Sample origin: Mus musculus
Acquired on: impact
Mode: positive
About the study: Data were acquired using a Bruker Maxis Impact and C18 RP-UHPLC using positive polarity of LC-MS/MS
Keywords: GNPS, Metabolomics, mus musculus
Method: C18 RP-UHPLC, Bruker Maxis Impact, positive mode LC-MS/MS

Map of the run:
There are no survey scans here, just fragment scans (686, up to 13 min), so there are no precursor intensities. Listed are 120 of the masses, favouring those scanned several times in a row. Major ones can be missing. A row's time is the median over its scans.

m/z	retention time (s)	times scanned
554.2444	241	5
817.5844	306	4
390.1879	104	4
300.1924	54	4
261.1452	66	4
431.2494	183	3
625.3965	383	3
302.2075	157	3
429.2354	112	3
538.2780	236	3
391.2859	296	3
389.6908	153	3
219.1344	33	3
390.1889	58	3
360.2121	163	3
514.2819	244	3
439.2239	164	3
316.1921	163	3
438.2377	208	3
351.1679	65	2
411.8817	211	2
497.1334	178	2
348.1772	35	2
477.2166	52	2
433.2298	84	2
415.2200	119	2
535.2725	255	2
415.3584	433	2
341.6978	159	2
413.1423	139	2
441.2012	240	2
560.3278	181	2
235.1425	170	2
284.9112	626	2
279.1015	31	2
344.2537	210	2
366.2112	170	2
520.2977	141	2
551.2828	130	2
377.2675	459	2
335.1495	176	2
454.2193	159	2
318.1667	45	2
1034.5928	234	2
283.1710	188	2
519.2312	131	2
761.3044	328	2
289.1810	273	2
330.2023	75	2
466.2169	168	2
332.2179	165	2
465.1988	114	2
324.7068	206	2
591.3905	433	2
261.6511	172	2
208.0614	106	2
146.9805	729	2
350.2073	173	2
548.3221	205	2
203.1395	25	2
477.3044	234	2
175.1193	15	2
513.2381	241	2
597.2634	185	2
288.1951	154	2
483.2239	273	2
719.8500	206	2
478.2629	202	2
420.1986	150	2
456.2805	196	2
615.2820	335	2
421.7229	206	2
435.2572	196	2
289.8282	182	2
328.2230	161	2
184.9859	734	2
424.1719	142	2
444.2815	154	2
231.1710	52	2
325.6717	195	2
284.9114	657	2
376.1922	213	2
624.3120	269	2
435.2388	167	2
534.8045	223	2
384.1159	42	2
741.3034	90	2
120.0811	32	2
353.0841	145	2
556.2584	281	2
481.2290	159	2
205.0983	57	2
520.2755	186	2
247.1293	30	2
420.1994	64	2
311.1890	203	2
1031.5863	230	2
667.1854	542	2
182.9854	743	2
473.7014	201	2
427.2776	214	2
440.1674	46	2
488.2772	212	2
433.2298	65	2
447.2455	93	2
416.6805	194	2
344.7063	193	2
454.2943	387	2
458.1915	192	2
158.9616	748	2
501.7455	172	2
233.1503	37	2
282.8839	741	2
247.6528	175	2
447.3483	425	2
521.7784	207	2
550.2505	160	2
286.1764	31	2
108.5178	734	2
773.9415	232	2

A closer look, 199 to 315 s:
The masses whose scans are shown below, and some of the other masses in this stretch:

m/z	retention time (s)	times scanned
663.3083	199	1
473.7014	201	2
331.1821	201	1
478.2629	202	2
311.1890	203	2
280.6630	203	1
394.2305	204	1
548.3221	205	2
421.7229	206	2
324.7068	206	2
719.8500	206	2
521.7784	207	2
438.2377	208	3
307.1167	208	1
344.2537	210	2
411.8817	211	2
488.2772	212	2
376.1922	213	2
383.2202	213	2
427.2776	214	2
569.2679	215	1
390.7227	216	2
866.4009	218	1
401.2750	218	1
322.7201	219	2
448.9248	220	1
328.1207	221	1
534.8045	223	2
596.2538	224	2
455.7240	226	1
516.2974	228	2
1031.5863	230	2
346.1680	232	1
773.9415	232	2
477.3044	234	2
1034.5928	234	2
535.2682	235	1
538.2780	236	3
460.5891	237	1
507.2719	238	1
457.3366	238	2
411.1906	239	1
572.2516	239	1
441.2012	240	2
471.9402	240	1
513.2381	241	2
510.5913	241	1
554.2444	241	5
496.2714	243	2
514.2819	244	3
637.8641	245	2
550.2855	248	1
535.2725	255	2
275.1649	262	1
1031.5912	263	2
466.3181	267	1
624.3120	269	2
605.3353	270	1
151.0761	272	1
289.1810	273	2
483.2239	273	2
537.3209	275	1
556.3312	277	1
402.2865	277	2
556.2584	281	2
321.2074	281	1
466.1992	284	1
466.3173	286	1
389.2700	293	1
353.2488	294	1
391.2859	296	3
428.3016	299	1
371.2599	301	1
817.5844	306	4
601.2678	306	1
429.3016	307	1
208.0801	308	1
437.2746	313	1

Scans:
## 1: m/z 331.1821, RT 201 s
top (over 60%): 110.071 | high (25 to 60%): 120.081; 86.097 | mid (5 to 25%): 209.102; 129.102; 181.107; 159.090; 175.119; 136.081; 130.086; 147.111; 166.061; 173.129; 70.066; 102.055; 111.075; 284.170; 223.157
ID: By mass alone: 102.055 C4H8NO2+, 86.097 C5H12N+, 70.066 C4H8N+.

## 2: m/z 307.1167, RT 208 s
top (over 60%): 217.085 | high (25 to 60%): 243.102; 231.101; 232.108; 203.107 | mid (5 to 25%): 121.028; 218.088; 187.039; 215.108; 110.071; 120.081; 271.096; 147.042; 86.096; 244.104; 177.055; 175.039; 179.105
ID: Mass differences fit 2 H2O to 271.096, CH2O2 + H2O to 243.102. By mass alone: 110.071 C5H8N3+, 86.096 C5H12N+.

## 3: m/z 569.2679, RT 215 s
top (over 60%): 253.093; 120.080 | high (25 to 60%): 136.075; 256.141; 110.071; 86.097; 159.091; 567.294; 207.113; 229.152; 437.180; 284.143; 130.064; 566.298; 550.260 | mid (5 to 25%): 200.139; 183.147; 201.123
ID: By mass alone: 86.097 C5H12N+.

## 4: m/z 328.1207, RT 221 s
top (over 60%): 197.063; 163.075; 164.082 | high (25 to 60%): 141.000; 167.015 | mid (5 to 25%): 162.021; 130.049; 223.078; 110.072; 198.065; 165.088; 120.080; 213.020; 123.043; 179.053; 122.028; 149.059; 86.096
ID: Ion formula C15H22NO5S+; adduct and structure open. Class: Carboxylic acids and derivatives.
Peak formulas, by exact mass: 223.078 C12H15O2S+; 197.063 C10H13O2S+; 179.053 C10H11OS+; 167.015 C8H7O2S+; 163.075 C10H11O2+; 149.059 C9H9O2+; 141.000 C6H5O2S+; 122.028 C3H8NO2S+; 86.096 C5H12N+

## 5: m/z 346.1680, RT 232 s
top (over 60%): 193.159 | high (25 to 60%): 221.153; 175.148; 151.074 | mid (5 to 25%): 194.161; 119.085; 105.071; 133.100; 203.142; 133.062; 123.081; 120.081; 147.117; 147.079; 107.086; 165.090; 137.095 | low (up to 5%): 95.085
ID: Ion formula C16H28NO5S+; adduct and structure open.
Peak formulas, by exact mass: 221.153 C14H21O2+; 193.159 C13H21O+; 175.148 C13H19+; 147.117 C11H15+; 137.095 C9H13O+; 123.081 C8H11O+; 119.085 C9H11+; 107.086 C8H11+; 105.071 C8H9+

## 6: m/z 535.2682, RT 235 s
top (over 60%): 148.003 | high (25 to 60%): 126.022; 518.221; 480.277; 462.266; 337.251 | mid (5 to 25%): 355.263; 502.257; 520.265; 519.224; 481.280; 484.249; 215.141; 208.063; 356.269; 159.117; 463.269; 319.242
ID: By mass alone: 159.117 C12H15+.

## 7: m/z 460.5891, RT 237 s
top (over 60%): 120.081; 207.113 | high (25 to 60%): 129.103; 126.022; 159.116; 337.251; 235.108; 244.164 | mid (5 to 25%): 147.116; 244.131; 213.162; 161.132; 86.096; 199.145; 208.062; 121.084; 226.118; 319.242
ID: By mass alone: 161.132 C12H17+, 86.096 C5H12N+.

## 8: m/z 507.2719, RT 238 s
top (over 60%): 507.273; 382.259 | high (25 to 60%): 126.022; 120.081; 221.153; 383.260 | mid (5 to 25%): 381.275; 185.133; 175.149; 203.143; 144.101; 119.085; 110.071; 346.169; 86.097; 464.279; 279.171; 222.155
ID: Best ion formula, uncertain: C23H43N2O8S+.
Peak formulas, by exact mass: 507.273 C23H43N2O8S+ (precursor); 382.259 C21H36NO5+; 381.275 C21H37N2O4+; 346.169 C16H28NO5S+; 279.171 C15H23N2O3+; 221.153 C14H21O2+; 203.143 C14H19O+; 185.133 C14H17+; 175.149 C13H19+; 119.085 C9H11+; 86.097 C5H12N+
Possible structures for C23H42N2O8S [M+H]+ (probability): 0.19 C[N+](C)(C)CC(CC(=O)[O-])OC(=O)CCCCCCCC=CCCCC(=O)NCCS(=O)(=O)O (in silico); 0.81 not listed

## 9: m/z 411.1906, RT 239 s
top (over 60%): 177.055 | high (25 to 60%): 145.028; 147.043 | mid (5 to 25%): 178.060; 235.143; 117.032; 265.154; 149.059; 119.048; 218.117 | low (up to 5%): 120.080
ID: Likely COc1cc(C=CC(=O)NCCCCNC(=O)C=Cc2ccc(O)cc2)ccc1O (C23H26N2O5, [M+H]+).
Peak formulas, by exact mass: 265.154 C14H21N2O3+; 235.143 C13H19N2O2+; 218.117 C13H16NO2+; 177.055 C10H9O3+ feruloyl acylium; 149.059 C9H9O2+; 147.043 C9H7O2+ coumaroyl acylium; 145.028 C9H5O2+
Possible structures for C23H26N2O5 [M+H]+ (probability): 0.72 COc1cc(C=CC(=O)NCCCCNC(=O)C=Cc2ccc(O)cc2)ccc1O; 0.04 Coumaroyl feruloylputrescine, COc1cc(C=CC(=O)N(CCCCN)C(=O)C=Cc2ccc(O)cc2)ccc1O; 0.24 not listed

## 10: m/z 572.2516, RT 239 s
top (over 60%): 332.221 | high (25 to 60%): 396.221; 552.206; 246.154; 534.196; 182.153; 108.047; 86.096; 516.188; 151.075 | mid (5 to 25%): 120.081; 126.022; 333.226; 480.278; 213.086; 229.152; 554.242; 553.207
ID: Mass differences fit H2O to 554.242, C4H8 to 516.188, C6H8O6 to 396.221. By mass alone: 86.096 C5H12N+.

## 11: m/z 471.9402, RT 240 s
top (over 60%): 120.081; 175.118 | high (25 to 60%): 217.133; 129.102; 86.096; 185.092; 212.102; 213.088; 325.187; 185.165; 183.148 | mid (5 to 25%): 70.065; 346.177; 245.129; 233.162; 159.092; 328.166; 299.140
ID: By mass alone: 159.092 C10H11N2+, 86.096 C5H12N+, 70.065 C4H8N+.

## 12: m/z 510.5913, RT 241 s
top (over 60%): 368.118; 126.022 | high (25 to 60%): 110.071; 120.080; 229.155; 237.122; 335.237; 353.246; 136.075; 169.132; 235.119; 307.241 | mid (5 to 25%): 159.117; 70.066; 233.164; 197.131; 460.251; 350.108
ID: By mass alone: 159.117 C12H15+, 110.071 C5H8N3+, 70.066 C4H8N+.

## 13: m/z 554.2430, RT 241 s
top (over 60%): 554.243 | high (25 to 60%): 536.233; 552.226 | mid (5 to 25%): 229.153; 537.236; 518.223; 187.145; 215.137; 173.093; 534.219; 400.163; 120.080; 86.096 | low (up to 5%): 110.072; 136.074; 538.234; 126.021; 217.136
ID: Mass differences fit H2O to 536.233, 2 H2O to 518.223. By mass alone: 86.096 C5H12N+.

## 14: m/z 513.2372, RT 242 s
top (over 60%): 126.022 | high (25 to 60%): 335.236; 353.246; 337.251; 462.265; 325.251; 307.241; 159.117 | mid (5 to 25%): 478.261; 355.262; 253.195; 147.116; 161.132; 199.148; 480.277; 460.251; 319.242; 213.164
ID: By mass alone: 159.117 C12H15+.

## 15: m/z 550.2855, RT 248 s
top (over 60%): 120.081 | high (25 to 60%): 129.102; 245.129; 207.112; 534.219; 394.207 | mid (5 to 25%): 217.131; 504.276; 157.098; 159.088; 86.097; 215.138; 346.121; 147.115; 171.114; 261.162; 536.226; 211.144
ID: By mass alone: 86.097 C5H12N+.

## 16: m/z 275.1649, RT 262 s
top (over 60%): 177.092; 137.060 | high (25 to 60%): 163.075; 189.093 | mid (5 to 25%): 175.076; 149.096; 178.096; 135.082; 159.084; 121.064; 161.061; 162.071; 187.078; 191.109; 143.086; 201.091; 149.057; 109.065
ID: Likely formula C17H22O3 ([M+H]+, ion C17H23O3+).
Peak formulas, by exact mass: 201.091 C13H13O2+; 189.093 C12H13O2+; 177.092 C11H13O2+; 175.076 C11H11O2+; 163.075 C10H11O2+; 161.061 C10H9O2+; 149.096 C10H13O+; 143.086 C11H11+; 137.060 C8H9O2+; 109.065 C7H9O+
Possible structures for C17H22O3 [M+H]+ (probability): 0.14 CC(C)=CCC(=O)C1(C)CCc2cc(O)cc(C)c2O1 (in silico); 0.07 CC(C)=CC(=O)CC1(C)CCc2cc(O)cc(C)c2O1 (in silico); 0.04 Cc1cc(O)c2c(c1)OC(C)(CCC(=O)C(C)C)C=C2; 0.75 not listed

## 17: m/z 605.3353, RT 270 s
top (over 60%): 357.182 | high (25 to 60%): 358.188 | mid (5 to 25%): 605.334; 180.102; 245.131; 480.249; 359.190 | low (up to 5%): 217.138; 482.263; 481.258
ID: Likely formula C34H44N4O6 ([M+H]+, ion C34H45N4O6+). Class: Tetrapyrroles and derivatives.
Peak formulas, by exact mass: 605.334 C34H45N4O6+ (precursor); 482.263 C27H36N3O5+; 481.258 C29H37O6+; 480.249 C27H34N3O5+; 357.182 C20H25N2O4+; 180.102 C10H14NO2+
Possible structures for C34H44N4O6 [M+H]+ (probability): 0.14 C=CC1=C(C)C(Cc2[nH]c(CC3N=C(CC4NC(=O)C(C)C4=CC)C(C)=C3CCC(=O)O)c(CCC(=O)OC)c2C)NC1=O; 0.86 not listed

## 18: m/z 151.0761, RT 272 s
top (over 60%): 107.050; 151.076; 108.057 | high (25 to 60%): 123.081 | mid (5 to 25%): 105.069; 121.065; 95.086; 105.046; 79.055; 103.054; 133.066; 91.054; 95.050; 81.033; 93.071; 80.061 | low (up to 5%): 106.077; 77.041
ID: Ion formula C9H11O2+; adduct and structure open.
Peak formulas, by exact mass: 151.076 C9H11O2+ (precursor); 133.066 C9H9O+; 123.081 C8H11O+; 121.065 C8H9O+; 108.057 C7H8O+•; 107.050 C7H7O+; 105.069 C8H9+; 103.054 C8H7+; 95.086 C7H11+; 95.050 C6H7O+; 91.054 C7H7+; 81.033 C5H5O+; 79.055 C6H7+

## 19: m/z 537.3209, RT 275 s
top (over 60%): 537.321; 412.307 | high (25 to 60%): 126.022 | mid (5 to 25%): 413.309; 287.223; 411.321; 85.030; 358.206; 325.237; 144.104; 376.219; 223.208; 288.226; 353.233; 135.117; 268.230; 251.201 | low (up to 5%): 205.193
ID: Likely formula C25H48N2O8S ([M+H]+, ion C25H49N2O8S+).
Peak formulas, by exact mass: 537.321 C25H49N2O8S+ (precursor); 412.307 C23H42NO5+; 411.321 C23H43N2O4+; 358.206 C18H32NO4S+; 353.233 C20H33O5+; 325.237 C19H33O4+; 287.223 C16H31O4+; 251.201 C16H27O2+; 135.117 C10H15+; 126.022 C2H8NO3S+; 85.030 C4H5O2+
Possible structures for C25H48N2O8S [M+H]+ (probability): 0.22 C[N+](C)(C)CC(CC(=O)[O-])OC(=O)CCCCCCCCCCCCCCC(=O)NCCS(=O)(=O)O (in silico); 0.78 not listed

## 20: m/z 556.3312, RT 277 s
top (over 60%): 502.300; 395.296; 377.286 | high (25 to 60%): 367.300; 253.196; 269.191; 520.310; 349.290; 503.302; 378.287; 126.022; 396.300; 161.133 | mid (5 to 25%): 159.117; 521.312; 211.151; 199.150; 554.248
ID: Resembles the [M+H]+ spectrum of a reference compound (CC(C=CC(=O)NCCS(=O)(=O)O)C1CCC2C3C(O)C(O)C4CC(O)CCC4(C)C3CCC12C, m/z 514.2833); the precursor differs by +C3H6. Ion C29H50NO7S+, neutral C29H49NO7S. Treat the relationship as a lead only.
Peak formulas, by exact mass: 520.310 C29H46NO5S+; 502.300 C29H44NO4S+; 395.296 C27H39O2+; 367.300 C26H39O+; 349.290 C26H37+; 269.191 C19H25O+; 253.196 C19H25+; 211.151 C13H23S+; 161.133 C12H17+; 159.117 C12H15+; 126.022 C2H8NO3S+

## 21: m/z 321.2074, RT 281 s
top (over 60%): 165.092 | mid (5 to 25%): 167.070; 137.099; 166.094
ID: C19H28O4, [M+H]+: 5'-Carboxy-alpha-chromanol or an isomer (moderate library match). Cc1c(C)c2c(c(C)c1O)CCC(C)(CCCC(C)C(=O)O)O2. Class: Organoheterocyclic compounds > Benzopyrans.
Peak formulas, by exact mass: 165.092 C10H13O2+

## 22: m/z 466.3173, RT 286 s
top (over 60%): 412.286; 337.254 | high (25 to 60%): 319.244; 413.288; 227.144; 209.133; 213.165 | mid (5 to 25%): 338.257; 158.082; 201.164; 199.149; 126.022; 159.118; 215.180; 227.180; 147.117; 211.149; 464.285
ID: [M+H]+ of C26H43NO6. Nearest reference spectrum glycocholic acid, CC(CCC(=O)NCC(=O)O)C1CCC2C3C(O)CC4CC(O)CCC4(C)C3CC(O)C12C; the fit is partial, so an isomer is as likely. Could also be glycohyocholic acid (CC(CCC(=O)NCC(=O)O)C1CCC2C3C(O)C(O)C4CC(O)CCC4(C)C3CCC12C). Compound class: Steroids and steroid derivatives.
Peak formulas, by exact mass: 412.286 C26H38NO3+; 337.254 C24H33O+; 319.244 C24H31+; 227.180 C17H23+; 227.144 C16H19O+; 213.165 C16H21+; 211.149 C16H19+; 209.133 C16H17+; 201.164 C15H21+; 199.149 C15H19+; 159.118 C12H15+; 158.082 C7H12NO3+; 147.117 C11H15+

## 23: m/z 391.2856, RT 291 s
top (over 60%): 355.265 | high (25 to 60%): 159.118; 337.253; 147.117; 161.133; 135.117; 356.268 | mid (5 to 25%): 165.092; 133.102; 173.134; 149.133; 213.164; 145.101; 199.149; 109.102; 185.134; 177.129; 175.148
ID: Likely formula C24H38O4 ([M+H]+, ion C24H39O4+). Class: Steroids and steroid derivatives.
Peak formulas, by exact mass: 355.265 C24H35O2+; 337.253 C24H33O+; 213.164 C16H21+; 199.149 C15H19+; 185.134 C14H17+; 177.129 C12H17O+; 175.148 C13H19+; 173.134 C13H17+; 165.092 C10H13O2+; 161.133 C12H17+; 159.118 C12H15+; 149.133 C11H17+; 147.117 C11H15+; 145.101 C11H13+; 135.117 C10H15+; 133.102 C10H13+; 109.102 C8H13+
Possible structures (probability): 0.16 CC(CCC(=O)O)C1CCC2C3CC(=O)C4CC(O)CCC4(C)C3CCC12C as [M+H]+; 0.06 3beta,7beta-Dihydroxychol-5-en-24-oic Acid, CC(CCC(=O)O)C1CCC2C3C(O)C=C4CC(O)CCC4(C)C3CCC12C as [M+H]+; 0.04 Muricholic acid, CC(CCC(=O)O)C1CCC2C3C(O)C(O)C4CC(O)CCC4(C)C3CCC12C as [M+H-H2O]+; 0.04 12alpha-hydroxy-3-oxo-5beta-cholan-24-oate, CC(CCC(=O)O)C1CCC2C3CCC4CC(=O)CCC4(C)C3CC(O)C12C as [M+H]+; 0.70 not listed

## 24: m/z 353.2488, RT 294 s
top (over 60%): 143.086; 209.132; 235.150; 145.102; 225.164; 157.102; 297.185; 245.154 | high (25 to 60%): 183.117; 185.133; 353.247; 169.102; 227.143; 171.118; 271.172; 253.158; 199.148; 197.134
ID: Ion formula C24H33O2+; adduct and structure open. Class: Steroids and steroid derivatives.
Peak formulas, by exact mass: 353.247 C24H33O2+ (precursor); 297.185 C20H25O2+; 245.154 C16H21O2+; 235.150 C18H19+; 227.143 C16H19O+; 225.164 C17H21+; 209.132 C16H17+; 199.148 C15H19+; 197.134 C15H17+; 185.133 C14H17+; 183.117 C14H15+; 171.118 C13H15+; 169.102 C13H13+; 157.102 C12H13+; 145.102 C11H13+; 143.086 C11H11+

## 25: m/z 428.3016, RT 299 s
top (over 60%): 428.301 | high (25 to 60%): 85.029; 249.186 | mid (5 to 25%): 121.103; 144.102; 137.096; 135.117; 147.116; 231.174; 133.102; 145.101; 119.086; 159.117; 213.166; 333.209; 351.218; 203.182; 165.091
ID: acylcarnitine; CAR 16:2;O2; C23H41NO6; [M+H]+.
Peak formulas, by exact mass: 428.301 C23H42NO6+ (precursor); 351.218 C20H31O5+; 333.209 C20H29O4+; 249.186 C16H25O2+; 231.174 C16H23O+; 213.166 C16H21+; 165.091 C10H13O2+; 159.117 C12H15+; 145.101 C11H13+; 144.102 C7H14NO2+; 137.096 C9H13O+; 135.117 C10H15+; 133.102 C10H13+; 119.086 C9H11+; 85.029 C4H5O2+

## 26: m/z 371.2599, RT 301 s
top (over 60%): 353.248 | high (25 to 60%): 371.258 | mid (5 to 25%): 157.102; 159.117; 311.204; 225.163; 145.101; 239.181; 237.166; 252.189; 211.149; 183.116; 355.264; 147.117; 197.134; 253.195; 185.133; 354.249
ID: Ion formula C24H35O3+; adduct and structure open. Class: Steroids and steroid derivatives.
Peak formulas, by exact mass: 371.258 C24H35O3+ (precursor); 353.248 C24H33O2+; 253.195 C19H25+; 252.189 C19H24+•; 239.181 C18H23+; 237.166 C18H21+; 211.149 C16H19+; 197.134 C15H17+; 185.133 C14H17+; 159.117 C12H15+; 157.102 C12H13+; 147.117 C11H15+; 145.101 C11H13+

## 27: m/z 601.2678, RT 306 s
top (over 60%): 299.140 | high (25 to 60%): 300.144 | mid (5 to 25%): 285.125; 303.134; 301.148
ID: Ion formula C33H37N4O7+; adduct and structure open.
Peak formulas, by exact mass: 303.134 C16H19N2O4+; 299.140 C17H19N2O3+; 285.125 C16H17N2O3+

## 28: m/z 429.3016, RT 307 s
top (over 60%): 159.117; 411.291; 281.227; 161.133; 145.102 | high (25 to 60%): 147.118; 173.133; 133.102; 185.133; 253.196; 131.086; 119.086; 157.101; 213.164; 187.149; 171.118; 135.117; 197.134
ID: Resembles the [M+H-2H2O]+ spectrum of Anhydroscymnol (CC(CCC1OCC1CO)C1CCC2C3C(O)CC4CC(O)CCC4(C)C3CC(O)C12C, m/z 415.3207); the precursor differs by +O -H2. Ion formula C27H41O4+. Suggests CH2 oxidized to a carbonyl. Treat the relationship as a lead only.
Peak formulas, by exact mass: 411.291 C27H39O3+; 281.227 C21H29+; 253.196 C19H25+; 213.164 C16H21+; 197.134 C15H17+; 187.149 C14H19+; 185.133 C14H17+; 173.133 C13H17+; 171.118 C13H15+; 161.133 C12H17+; 159.117 C12H15+; 157.101 C12H13+; 147.118 C11H15+; 145.102 C11H13+; 135.117 C10H15+; 133.102 C10H13+; 131.086 C10H11+; 119.086 C9H11+

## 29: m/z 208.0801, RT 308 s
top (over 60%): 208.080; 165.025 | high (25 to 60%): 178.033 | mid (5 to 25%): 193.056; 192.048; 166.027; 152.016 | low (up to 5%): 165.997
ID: Likely formula C11H13NOS ([M+H]+, ion C11H14NOS+).
Peak formulas, by exact mass: 208.080 C11H14NOS+ (precursor); 193.056 C10H11NOS+•; 192.048 C10H10NOS+; 178.033 C9H8NOS+; 165.025 C8H7NOS+•; 152.016 C7H6NOS+

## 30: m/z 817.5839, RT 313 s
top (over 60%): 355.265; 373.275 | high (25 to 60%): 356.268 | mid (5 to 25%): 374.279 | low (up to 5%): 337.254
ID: Ion formula C48H81O10+; adduct and structure open. Class: Steroids and steroid derivatives.
Peak formulas, by exact mass: 373.275 C24H37O3+; 355.265 C24H35O2+; 337.254 C24H33O+

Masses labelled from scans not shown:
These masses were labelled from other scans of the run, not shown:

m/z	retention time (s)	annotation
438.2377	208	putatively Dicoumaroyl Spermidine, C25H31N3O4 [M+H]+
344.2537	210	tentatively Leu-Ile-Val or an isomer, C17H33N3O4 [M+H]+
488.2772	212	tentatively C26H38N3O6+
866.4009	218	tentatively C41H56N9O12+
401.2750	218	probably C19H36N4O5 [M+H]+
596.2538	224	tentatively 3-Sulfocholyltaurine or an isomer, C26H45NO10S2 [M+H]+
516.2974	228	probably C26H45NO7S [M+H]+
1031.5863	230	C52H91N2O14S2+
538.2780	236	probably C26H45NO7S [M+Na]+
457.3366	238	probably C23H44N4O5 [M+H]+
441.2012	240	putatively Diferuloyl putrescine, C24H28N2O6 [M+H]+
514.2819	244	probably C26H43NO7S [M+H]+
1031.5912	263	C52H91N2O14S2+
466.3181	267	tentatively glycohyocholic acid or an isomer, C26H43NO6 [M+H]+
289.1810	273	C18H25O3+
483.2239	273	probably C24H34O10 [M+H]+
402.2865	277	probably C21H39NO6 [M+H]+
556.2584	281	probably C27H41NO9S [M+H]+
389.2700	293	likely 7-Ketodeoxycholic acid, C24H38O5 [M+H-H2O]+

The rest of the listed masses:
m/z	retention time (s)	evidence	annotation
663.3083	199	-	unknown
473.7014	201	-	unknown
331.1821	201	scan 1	unknown
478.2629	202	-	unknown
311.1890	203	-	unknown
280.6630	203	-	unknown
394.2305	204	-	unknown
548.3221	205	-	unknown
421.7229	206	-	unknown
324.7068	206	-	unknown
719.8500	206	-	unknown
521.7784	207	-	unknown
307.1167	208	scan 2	unknown
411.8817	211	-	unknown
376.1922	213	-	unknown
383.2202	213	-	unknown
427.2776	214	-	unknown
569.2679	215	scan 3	unknown
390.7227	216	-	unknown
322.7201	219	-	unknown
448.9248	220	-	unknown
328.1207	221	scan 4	C15H22NO5S+
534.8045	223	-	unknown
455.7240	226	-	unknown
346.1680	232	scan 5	C16H28NO5S+
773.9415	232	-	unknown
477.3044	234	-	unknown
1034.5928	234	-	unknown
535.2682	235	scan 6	unknown
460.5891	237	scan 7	unknown
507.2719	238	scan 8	tentatively C23H43N2O8S+
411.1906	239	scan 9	likely COc1cc(C=CC(=O)NCCCCNC(=O)C=Cc2ccc(O)cc2)ccc1O, C23H26N2O5 [M+H]+
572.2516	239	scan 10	unknown
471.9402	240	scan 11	unknown
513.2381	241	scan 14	unknown
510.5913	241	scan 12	unknown
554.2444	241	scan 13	unknown
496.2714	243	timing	probably [M+H-H2O]+ of the molecule that gives 514.2819 (C26H43NO7S)
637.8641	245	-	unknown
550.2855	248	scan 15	unknown
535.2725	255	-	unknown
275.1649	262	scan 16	probably C17H22O3 [M+H]+
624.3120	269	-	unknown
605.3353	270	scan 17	probably C34H44N4O6 [M+H]+
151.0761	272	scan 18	C9H11O2+
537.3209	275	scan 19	probably C25H48N2O8S [M+H]+
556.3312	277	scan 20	probably C29H49NO7S [M+H]+
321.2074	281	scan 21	tentatively 5'-Carboxy-alpha-chromanol or an isomer, C19H28O4 [M+H]+
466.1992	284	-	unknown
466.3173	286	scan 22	tentatively glycocholic acid or an isomer, C26H43NO6 [M+H]+
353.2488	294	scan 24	C24H33O2+
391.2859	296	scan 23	probably C24H38O4 [M+H]+
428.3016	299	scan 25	CAR 16:2;O2, C23H41NO6 [M+H]+
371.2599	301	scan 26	C24H35O3+
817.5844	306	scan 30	C48H81O10+
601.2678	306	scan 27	C33H37N4O7+
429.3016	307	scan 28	C27H41O4+
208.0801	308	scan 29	probably C11H13NOS [M+H]+
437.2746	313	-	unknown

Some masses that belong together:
- At 244 s, 2 masses probably come from one molecule, C26H43NO7S: 514.2819 [M+H]+ and 496.2714 [M+H-H2O]+.